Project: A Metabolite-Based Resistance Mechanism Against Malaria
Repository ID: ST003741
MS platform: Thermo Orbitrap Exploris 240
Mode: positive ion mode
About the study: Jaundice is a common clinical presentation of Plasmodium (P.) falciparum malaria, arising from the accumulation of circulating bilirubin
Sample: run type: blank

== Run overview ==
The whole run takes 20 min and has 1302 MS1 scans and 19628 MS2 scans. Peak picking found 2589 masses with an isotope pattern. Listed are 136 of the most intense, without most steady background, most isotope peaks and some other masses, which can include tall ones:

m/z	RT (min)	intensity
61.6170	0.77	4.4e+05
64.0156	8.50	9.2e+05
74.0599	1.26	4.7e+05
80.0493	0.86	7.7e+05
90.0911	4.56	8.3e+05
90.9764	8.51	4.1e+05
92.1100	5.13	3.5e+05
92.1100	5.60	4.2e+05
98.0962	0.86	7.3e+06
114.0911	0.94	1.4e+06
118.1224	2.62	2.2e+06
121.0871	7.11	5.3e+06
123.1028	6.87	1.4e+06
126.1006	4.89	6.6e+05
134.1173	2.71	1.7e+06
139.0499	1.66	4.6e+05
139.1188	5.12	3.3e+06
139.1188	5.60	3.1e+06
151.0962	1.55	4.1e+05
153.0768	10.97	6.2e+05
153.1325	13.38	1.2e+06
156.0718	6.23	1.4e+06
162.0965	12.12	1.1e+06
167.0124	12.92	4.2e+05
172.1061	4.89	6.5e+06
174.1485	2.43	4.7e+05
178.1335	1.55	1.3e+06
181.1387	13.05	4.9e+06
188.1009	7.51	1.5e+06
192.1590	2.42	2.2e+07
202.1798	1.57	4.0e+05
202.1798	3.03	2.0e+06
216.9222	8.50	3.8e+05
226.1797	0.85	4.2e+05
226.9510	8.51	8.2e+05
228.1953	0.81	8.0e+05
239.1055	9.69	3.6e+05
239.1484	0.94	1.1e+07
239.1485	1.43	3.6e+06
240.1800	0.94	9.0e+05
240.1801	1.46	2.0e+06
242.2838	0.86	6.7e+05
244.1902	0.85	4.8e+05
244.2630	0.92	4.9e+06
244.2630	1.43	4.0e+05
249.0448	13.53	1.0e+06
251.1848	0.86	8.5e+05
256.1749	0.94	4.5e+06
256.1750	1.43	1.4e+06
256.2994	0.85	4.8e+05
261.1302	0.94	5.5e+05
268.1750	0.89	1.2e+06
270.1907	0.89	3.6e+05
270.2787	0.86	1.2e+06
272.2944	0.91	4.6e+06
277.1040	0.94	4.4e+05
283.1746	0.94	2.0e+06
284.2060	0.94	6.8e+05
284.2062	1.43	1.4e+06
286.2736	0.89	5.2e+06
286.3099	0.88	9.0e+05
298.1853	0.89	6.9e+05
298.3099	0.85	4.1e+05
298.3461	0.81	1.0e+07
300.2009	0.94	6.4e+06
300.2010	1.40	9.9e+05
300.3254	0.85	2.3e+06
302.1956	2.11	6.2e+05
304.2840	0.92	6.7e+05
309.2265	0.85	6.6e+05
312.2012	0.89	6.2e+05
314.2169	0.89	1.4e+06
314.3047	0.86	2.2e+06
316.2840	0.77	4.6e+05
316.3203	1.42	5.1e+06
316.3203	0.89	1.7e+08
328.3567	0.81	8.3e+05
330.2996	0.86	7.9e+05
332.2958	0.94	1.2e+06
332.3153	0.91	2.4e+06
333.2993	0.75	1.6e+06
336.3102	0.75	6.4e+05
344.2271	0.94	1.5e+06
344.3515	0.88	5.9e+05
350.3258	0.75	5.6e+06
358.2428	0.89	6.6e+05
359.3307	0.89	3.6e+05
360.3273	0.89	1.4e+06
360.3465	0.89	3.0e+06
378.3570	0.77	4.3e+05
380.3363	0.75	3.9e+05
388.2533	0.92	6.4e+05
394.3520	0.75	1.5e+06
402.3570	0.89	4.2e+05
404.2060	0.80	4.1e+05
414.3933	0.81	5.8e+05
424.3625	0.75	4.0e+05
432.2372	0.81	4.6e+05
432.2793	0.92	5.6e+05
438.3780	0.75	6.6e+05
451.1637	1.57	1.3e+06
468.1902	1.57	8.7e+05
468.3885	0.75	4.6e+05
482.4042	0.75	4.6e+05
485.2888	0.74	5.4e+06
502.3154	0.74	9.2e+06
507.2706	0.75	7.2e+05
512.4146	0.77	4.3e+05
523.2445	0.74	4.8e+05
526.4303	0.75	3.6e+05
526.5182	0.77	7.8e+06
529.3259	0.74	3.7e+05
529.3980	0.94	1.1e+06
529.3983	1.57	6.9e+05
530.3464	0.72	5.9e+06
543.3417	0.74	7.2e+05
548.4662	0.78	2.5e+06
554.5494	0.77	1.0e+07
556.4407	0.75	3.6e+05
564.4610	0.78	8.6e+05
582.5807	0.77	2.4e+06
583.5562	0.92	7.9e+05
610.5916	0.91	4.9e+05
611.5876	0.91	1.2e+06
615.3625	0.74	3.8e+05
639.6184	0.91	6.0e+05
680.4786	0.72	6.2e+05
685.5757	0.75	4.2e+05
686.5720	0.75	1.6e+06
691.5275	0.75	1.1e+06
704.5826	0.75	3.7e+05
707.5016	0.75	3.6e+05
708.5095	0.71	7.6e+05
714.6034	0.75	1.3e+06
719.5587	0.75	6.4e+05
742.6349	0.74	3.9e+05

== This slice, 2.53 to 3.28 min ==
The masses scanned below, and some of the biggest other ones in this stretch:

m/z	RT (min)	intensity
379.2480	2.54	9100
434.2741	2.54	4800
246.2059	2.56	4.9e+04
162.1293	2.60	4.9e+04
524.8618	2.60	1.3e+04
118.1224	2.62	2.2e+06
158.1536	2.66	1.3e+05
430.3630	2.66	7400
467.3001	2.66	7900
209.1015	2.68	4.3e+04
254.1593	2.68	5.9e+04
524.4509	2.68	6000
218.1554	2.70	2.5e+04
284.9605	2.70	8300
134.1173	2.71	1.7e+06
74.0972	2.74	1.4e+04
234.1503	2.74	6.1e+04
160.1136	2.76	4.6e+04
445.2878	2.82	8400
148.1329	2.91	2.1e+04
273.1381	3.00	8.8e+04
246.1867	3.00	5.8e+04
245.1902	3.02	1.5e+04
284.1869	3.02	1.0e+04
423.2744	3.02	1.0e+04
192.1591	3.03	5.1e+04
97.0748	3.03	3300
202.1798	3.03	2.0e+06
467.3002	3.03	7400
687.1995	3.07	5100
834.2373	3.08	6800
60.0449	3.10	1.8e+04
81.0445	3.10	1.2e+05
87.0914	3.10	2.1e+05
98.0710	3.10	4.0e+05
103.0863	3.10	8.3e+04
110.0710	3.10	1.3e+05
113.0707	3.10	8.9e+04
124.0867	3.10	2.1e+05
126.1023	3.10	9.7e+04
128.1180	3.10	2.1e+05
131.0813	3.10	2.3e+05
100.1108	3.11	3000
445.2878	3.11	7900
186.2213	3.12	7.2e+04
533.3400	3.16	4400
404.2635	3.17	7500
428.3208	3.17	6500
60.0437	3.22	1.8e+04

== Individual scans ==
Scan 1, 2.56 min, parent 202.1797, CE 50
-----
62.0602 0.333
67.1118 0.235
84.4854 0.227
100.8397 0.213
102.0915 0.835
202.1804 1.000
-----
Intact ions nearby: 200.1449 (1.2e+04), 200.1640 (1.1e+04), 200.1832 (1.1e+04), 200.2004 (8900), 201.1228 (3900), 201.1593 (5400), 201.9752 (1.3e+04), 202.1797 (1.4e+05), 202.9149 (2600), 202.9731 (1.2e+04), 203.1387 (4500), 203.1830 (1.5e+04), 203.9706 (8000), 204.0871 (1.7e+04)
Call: [M+H]+ of C11H23NO2; best candidate, uncertain: 4-Hydroxy-1-(2-hydroxyethyl)-2,2,6,6-tetramethylpiperidine, CC1(C)CC(O)CC(C)(C)N1CCO.
Candidates for C11H23NO2 [M+H]+, with the chance of each: 4-Hydroxy-1-(2-hydroxyethyl)-2,2,6,6-tetramethylpiperidine, CC1(C)CC(O)CC(C)(C)N1CCO, p=57% | not listed, p=43%
Fragment ions: 62.0602 = C2H8NO+ | 102.0915 = C5H12NO+ | 202.1804 = C11H24NO2+ (precursor)

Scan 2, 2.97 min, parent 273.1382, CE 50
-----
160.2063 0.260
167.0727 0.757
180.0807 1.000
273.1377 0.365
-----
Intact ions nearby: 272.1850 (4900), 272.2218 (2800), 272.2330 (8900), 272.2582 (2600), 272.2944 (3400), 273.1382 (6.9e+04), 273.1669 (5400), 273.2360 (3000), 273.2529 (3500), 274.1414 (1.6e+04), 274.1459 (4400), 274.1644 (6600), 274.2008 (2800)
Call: Composition C19H17N2+; not identified further.
Candidates for C19H16N2 [M+H]+, with the chance of each: N,N'-diphenylbenzenecarboximidamide, c1ccc(N=C(Nc2ccccc2)c2ccccc2)cc1, p=9% | N-(benzhydrylideneamino)aniline, c1ccc(NN=C(c2ccccc2)c2ccccc2)cc1, p=6% | not listed, p=85%
Fragment ions: 167.0727 = C12H9N+• | 180.0807 = C13H10N+ (loss of C6H7N) | 273.1377 = C19H17N2+ (precursor)

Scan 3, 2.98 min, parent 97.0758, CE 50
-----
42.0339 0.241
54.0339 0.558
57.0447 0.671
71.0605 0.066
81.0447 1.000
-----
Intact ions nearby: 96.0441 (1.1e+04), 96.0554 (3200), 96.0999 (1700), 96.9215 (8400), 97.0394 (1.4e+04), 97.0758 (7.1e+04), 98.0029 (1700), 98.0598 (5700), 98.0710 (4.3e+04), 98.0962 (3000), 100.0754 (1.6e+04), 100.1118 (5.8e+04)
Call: C5H9N2+; most likely C5H8N2 as [M+H]+. No structure assigned.
Candidates for C5H8N2 [M+H]+, with the chance of each: N-methyl-N-(prop-2-ynylideneamino)methanamine, C#CC=NN(C)C, p=12% | not listed, p=88%
Fragment ions: 42.0339 = C2H4N+ (loss of C3H5N) | 54.0339 = C3H4N+ (loss of C2H5N) | 57.0447 = C2H5N2+ (loss of C3H4) | 71.0605 = C3H7N2+ (loss of C2H2) | 81.0447 = C4H5N2+ (loss of CH4)

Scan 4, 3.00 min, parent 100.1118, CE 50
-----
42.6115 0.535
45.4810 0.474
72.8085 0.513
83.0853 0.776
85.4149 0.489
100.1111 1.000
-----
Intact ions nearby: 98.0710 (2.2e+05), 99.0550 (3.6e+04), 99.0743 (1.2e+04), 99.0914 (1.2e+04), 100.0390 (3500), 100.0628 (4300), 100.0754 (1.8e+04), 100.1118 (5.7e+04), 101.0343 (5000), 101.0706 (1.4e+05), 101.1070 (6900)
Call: Composition C6H14N+; not identified further. A better scan would help confirm this.

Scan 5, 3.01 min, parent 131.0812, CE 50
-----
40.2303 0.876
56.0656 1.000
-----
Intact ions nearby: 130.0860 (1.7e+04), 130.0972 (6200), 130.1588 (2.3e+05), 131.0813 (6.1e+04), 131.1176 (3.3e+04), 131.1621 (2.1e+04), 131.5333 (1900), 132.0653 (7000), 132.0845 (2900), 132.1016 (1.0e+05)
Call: Composition C5H11N2O2+; not identified further. A better scan would help confirm this.

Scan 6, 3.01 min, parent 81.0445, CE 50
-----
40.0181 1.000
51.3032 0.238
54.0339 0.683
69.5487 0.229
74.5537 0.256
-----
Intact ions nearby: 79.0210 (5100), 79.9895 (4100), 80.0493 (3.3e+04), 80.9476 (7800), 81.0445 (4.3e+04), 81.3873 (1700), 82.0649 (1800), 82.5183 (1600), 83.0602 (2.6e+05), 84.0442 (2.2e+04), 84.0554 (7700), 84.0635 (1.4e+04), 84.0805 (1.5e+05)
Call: Composition C4H5N2+; not identified further.
Fragment ions: 40.0181 = C2H2N+ (loss of C2H3N) | 54.0339 = C3H4N+ (loss of HCN)

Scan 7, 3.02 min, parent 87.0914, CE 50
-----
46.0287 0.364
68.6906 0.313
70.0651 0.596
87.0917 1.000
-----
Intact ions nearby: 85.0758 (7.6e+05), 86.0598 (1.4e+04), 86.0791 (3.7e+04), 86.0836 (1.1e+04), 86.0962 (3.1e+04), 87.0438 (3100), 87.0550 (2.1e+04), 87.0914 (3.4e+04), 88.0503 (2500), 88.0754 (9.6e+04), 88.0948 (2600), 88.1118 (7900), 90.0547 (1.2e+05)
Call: Composition C4H11N2+; not identified further. A better scan would help confirm this.

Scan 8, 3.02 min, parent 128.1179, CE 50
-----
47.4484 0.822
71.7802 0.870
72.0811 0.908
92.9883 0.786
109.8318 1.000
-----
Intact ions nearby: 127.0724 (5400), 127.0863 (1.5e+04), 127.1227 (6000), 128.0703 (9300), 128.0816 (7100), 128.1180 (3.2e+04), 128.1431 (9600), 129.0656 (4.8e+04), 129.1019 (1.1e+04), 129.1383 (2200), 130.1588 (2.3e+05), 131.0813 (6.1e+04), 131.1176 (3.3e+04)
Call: Composition C6H14N3+; not identified further. A better scan would help confirm this. Much of the strong signal is not assigned to this ion.

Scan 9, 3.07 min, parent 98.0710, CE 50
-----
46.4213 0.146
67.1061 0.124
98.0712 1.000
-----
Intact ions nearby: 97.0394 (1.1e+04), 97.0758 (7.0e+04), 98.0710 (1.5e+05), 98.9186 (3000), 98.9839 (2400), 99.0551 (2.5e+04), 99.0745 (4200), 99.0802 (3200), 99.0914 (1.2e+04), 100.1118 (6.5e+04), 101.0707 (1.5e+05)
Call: Composition C4H8N3+; not identified further. A better scan would help confirm this.

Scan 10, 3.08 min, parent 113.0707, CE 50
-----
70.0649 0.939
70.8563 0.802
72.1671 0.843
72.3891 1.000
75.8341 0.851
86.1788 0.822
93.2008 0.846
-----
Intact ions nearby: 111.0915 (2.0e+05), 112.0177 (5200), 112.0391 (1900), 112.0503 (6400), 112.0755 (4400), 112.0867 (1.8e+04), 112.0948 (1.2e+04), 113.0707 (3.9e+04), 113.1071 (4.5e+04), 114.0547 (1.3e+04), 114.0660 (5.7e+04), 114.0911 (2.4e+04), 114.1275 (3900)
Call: Composition C5H9N2O+; not identified further. A better scan would help confirm this. The spectrum may be mixed.

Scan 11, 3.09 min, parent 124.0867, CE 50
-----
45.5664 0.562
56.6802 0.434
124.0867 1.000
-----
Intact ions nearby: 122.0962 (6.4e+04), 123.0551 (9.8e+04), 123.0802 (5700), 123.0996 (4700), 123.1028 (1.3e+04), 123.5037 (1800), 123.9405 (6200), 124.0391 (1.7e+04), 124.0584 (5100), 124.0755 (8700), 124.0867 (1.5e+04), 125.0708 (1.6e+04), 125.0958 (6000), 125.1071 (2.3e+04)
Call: Composition C6H10N3+; not identified further. A better scan would help confirm this. The spectrum may be mixed.

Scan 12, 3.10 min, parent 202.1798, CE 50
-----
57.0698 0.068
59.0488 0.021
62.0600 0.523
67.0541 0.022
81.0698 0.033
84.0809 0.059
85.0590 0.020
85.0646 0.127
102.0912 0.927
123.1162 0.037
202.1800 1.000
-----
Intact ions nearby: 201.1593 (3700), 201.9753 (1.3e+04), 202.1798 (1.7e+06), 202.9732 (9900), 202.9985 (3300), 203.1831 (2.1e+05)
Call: Level 2: 4-Hydroxy-1-(2-hydroxyethyl)-2,2,6,6-tetramethylpiperidine | C11H23NO2 | [M+H]+ | C1C(O)CC(C)(C)N(CCO)C1(C)C.
Fragment ions: 57.0698 = C4H9+ | 59.0488 = C3H7O+ | 62.0600 = C2H8NO+ | 67.0541 = C5H7+ | 81.0698 = C6H9+ | 84.0809 = C5H10N+ tetrahydropyridinium (piperidine type) | 85.0646 = C5H9O+ | 102.0912 = C5H12NO+ | 123.1162 = C9H15+ | 202.1800 = C11H24NO2+ (precursor)

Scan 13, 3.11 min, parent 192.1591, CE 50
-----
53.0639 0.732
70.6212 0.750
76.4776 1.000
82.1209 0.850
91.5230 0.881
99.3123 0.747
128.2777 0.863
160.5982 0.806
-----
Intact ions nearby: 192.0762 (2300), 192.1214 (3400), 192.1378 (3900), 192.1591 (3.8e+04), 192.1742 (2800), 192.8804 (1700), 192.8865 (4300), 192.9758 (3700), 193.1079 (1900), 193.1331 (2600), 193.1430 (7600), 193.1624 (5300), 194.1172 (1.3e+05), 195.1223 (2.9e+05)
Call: Ion formula probably C9H22NO3+. Another ion of the same compound would help confirm this. Much of the strong signal is not assigned to this ion.

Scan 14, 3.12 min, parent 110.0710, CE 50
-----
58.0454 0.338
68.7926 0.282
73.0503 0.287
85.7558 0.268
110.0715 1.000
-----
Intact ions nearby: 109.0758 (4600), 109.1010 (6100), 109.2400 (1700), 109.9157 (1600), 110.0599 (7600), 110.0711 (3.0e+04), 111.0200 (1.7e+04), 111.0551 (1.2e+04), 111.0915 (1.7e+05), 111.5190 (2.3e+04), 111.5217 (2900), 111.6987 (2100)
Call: Composition C5H8N3+; not identified further. A better scan would help confirm this. Much of the strong signal is not assigned to this ion.

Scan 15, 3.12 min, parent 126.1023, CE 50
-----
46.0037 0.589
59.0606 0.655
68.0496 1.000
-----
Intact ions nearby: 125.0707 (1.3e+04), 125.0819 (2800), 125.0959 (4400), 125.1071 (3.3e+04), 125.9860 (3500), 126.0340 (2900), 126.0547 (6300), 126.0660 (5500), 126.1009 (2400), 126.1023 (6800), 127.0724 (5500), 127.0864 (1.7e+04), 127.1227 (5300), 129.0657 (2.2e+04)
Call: C6H12N3+; most likely C6H11N3 as [M+H]+. No structure assigned. The spectrum may be mixed.
Candidates for C6H11N3 [M+H]+, with the chance of each: 1-Methylhistamine, Cn1cnc(CCN)c1, p=26% | not listed, p=74%
Fragment ions: 59.0606 = C2H7N2+ (loss of C4H5N) | 68.0496 = C4H6N+ (loss of C2H6N2)

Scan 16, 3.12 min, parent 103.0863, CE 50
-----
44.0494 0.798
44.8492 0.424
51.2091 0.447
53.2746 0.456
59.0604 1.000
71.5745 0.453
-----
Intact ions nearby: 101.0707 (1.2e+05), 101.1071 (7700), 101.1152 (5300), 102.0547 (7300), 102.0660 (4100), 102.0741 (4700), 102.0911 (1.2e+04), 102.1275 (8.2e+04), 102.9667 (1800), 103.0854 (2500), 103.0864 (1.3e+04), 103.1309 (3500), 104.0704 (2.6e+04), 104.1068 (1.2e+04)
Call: C4H11N2O+; most likely C4H10N2O as [M+H]+. No structure assigned.
Fragment ions: 44.0494 = C2H6N+ (loss of C2H5NO) | 59.0604 = C2H7N2+ (loss of C2H4O)

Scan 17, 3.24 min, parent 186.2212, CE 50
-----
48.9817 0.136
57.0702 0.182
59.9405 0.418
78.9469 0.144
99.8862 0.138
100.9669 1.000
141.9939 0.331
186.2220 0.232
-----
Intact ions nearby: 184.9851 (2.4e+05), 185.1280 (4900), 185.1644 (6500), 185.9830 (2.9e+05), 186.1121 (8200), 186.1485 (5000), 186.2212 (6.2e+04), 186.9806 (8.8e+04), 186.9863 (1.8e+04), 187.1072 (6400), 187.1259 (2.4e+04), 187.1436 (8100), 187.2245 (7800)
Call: Ion formula probably C12H28N+. Much of the strong signal is not assigned to this ion. The spectrum may be mixed.

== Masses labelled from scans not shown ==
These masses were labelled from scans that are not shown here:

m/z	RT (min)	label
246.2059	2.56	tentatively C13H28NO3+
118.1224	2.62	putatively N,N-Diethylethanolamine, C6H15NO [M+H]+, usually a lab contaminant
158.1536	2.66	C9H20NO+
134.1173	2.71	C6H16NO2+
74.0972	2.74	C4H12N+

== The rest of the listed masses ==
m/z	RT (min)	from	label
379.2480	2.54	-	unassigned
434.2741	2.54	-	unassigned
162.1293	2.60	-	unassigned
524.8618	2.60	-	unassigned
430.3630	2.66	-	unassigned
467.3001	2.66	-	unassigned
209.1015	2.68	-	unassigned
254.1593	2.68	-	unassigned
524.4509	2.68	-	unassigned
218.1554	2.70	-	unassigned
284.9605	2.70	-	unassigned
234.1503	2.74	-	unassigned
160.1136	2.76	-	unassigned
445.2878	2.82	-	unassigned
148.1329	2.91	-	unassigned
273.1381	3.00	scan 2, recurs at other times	C19H17N2+ (perhaps background, or a peak's tail)
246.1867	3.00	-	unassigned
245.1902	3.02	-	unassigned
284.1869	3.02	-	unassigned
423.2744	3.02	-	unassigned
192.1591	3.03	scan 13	tentatively C9H22NO3+ (the spectrum may be mixed)
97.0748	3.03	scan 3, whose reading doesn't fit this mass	unassigned
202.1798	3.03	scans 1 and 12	putatively 4-Hydroxy-1-(2-hydroxyethyl)-2,2,6,6-tetramethylpiperidine, C11H23NO2 [M+H]+, usually a lab contaminant
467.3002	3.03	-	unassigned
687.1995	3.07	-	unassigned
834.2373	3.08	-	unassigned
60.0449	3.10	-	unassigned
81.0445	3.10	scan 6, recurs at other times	C4H5N2+ (perhaps background, or a peak's tail)
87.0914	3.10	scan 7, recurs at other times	probably C4H11N2+ (perhaps background, or a peak's tail)
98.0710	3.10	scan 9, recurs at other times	probably C4H8N3+ (perhaps background, or a peak's tail)
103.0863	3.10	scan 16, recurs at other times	probably C4H10N2O [M+H]+ (perhaps background, or a peak's tail)
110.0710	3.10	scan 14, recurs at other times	probably C5H8N3+ (the spectrum may be mixed) (perhaps background, or a peak's tail)
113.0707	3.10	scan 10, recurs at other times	probably C5H9N2O+ (the spectrum may be mixed) (perhaps background, or a peak's tail)
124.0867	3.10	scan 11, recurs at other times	probably C6H10N3+ (the spectrum may be mixed) (perhaps background, or a peak's tail)
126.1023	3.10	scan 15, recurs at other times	probably C6H11N3 [M+H]+ (the spectrum may be mixed) (perhaps background, or a peak's tail)
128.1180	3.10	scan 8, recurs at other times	probably C6H14N3+ (the spectrum may be mixed) (perhaps background, or a peak's tail)
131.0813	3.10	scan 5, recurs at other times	probably C5H11N2O2+ (perhaps background, or a peak's tail)
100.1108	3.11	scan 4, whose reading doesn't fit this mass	unassigned
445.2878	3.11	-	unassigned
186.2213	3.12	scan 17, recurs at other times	tentatively C12H28N+ (the spectrum may be mixed) (perhaps background, or a peak's tail)
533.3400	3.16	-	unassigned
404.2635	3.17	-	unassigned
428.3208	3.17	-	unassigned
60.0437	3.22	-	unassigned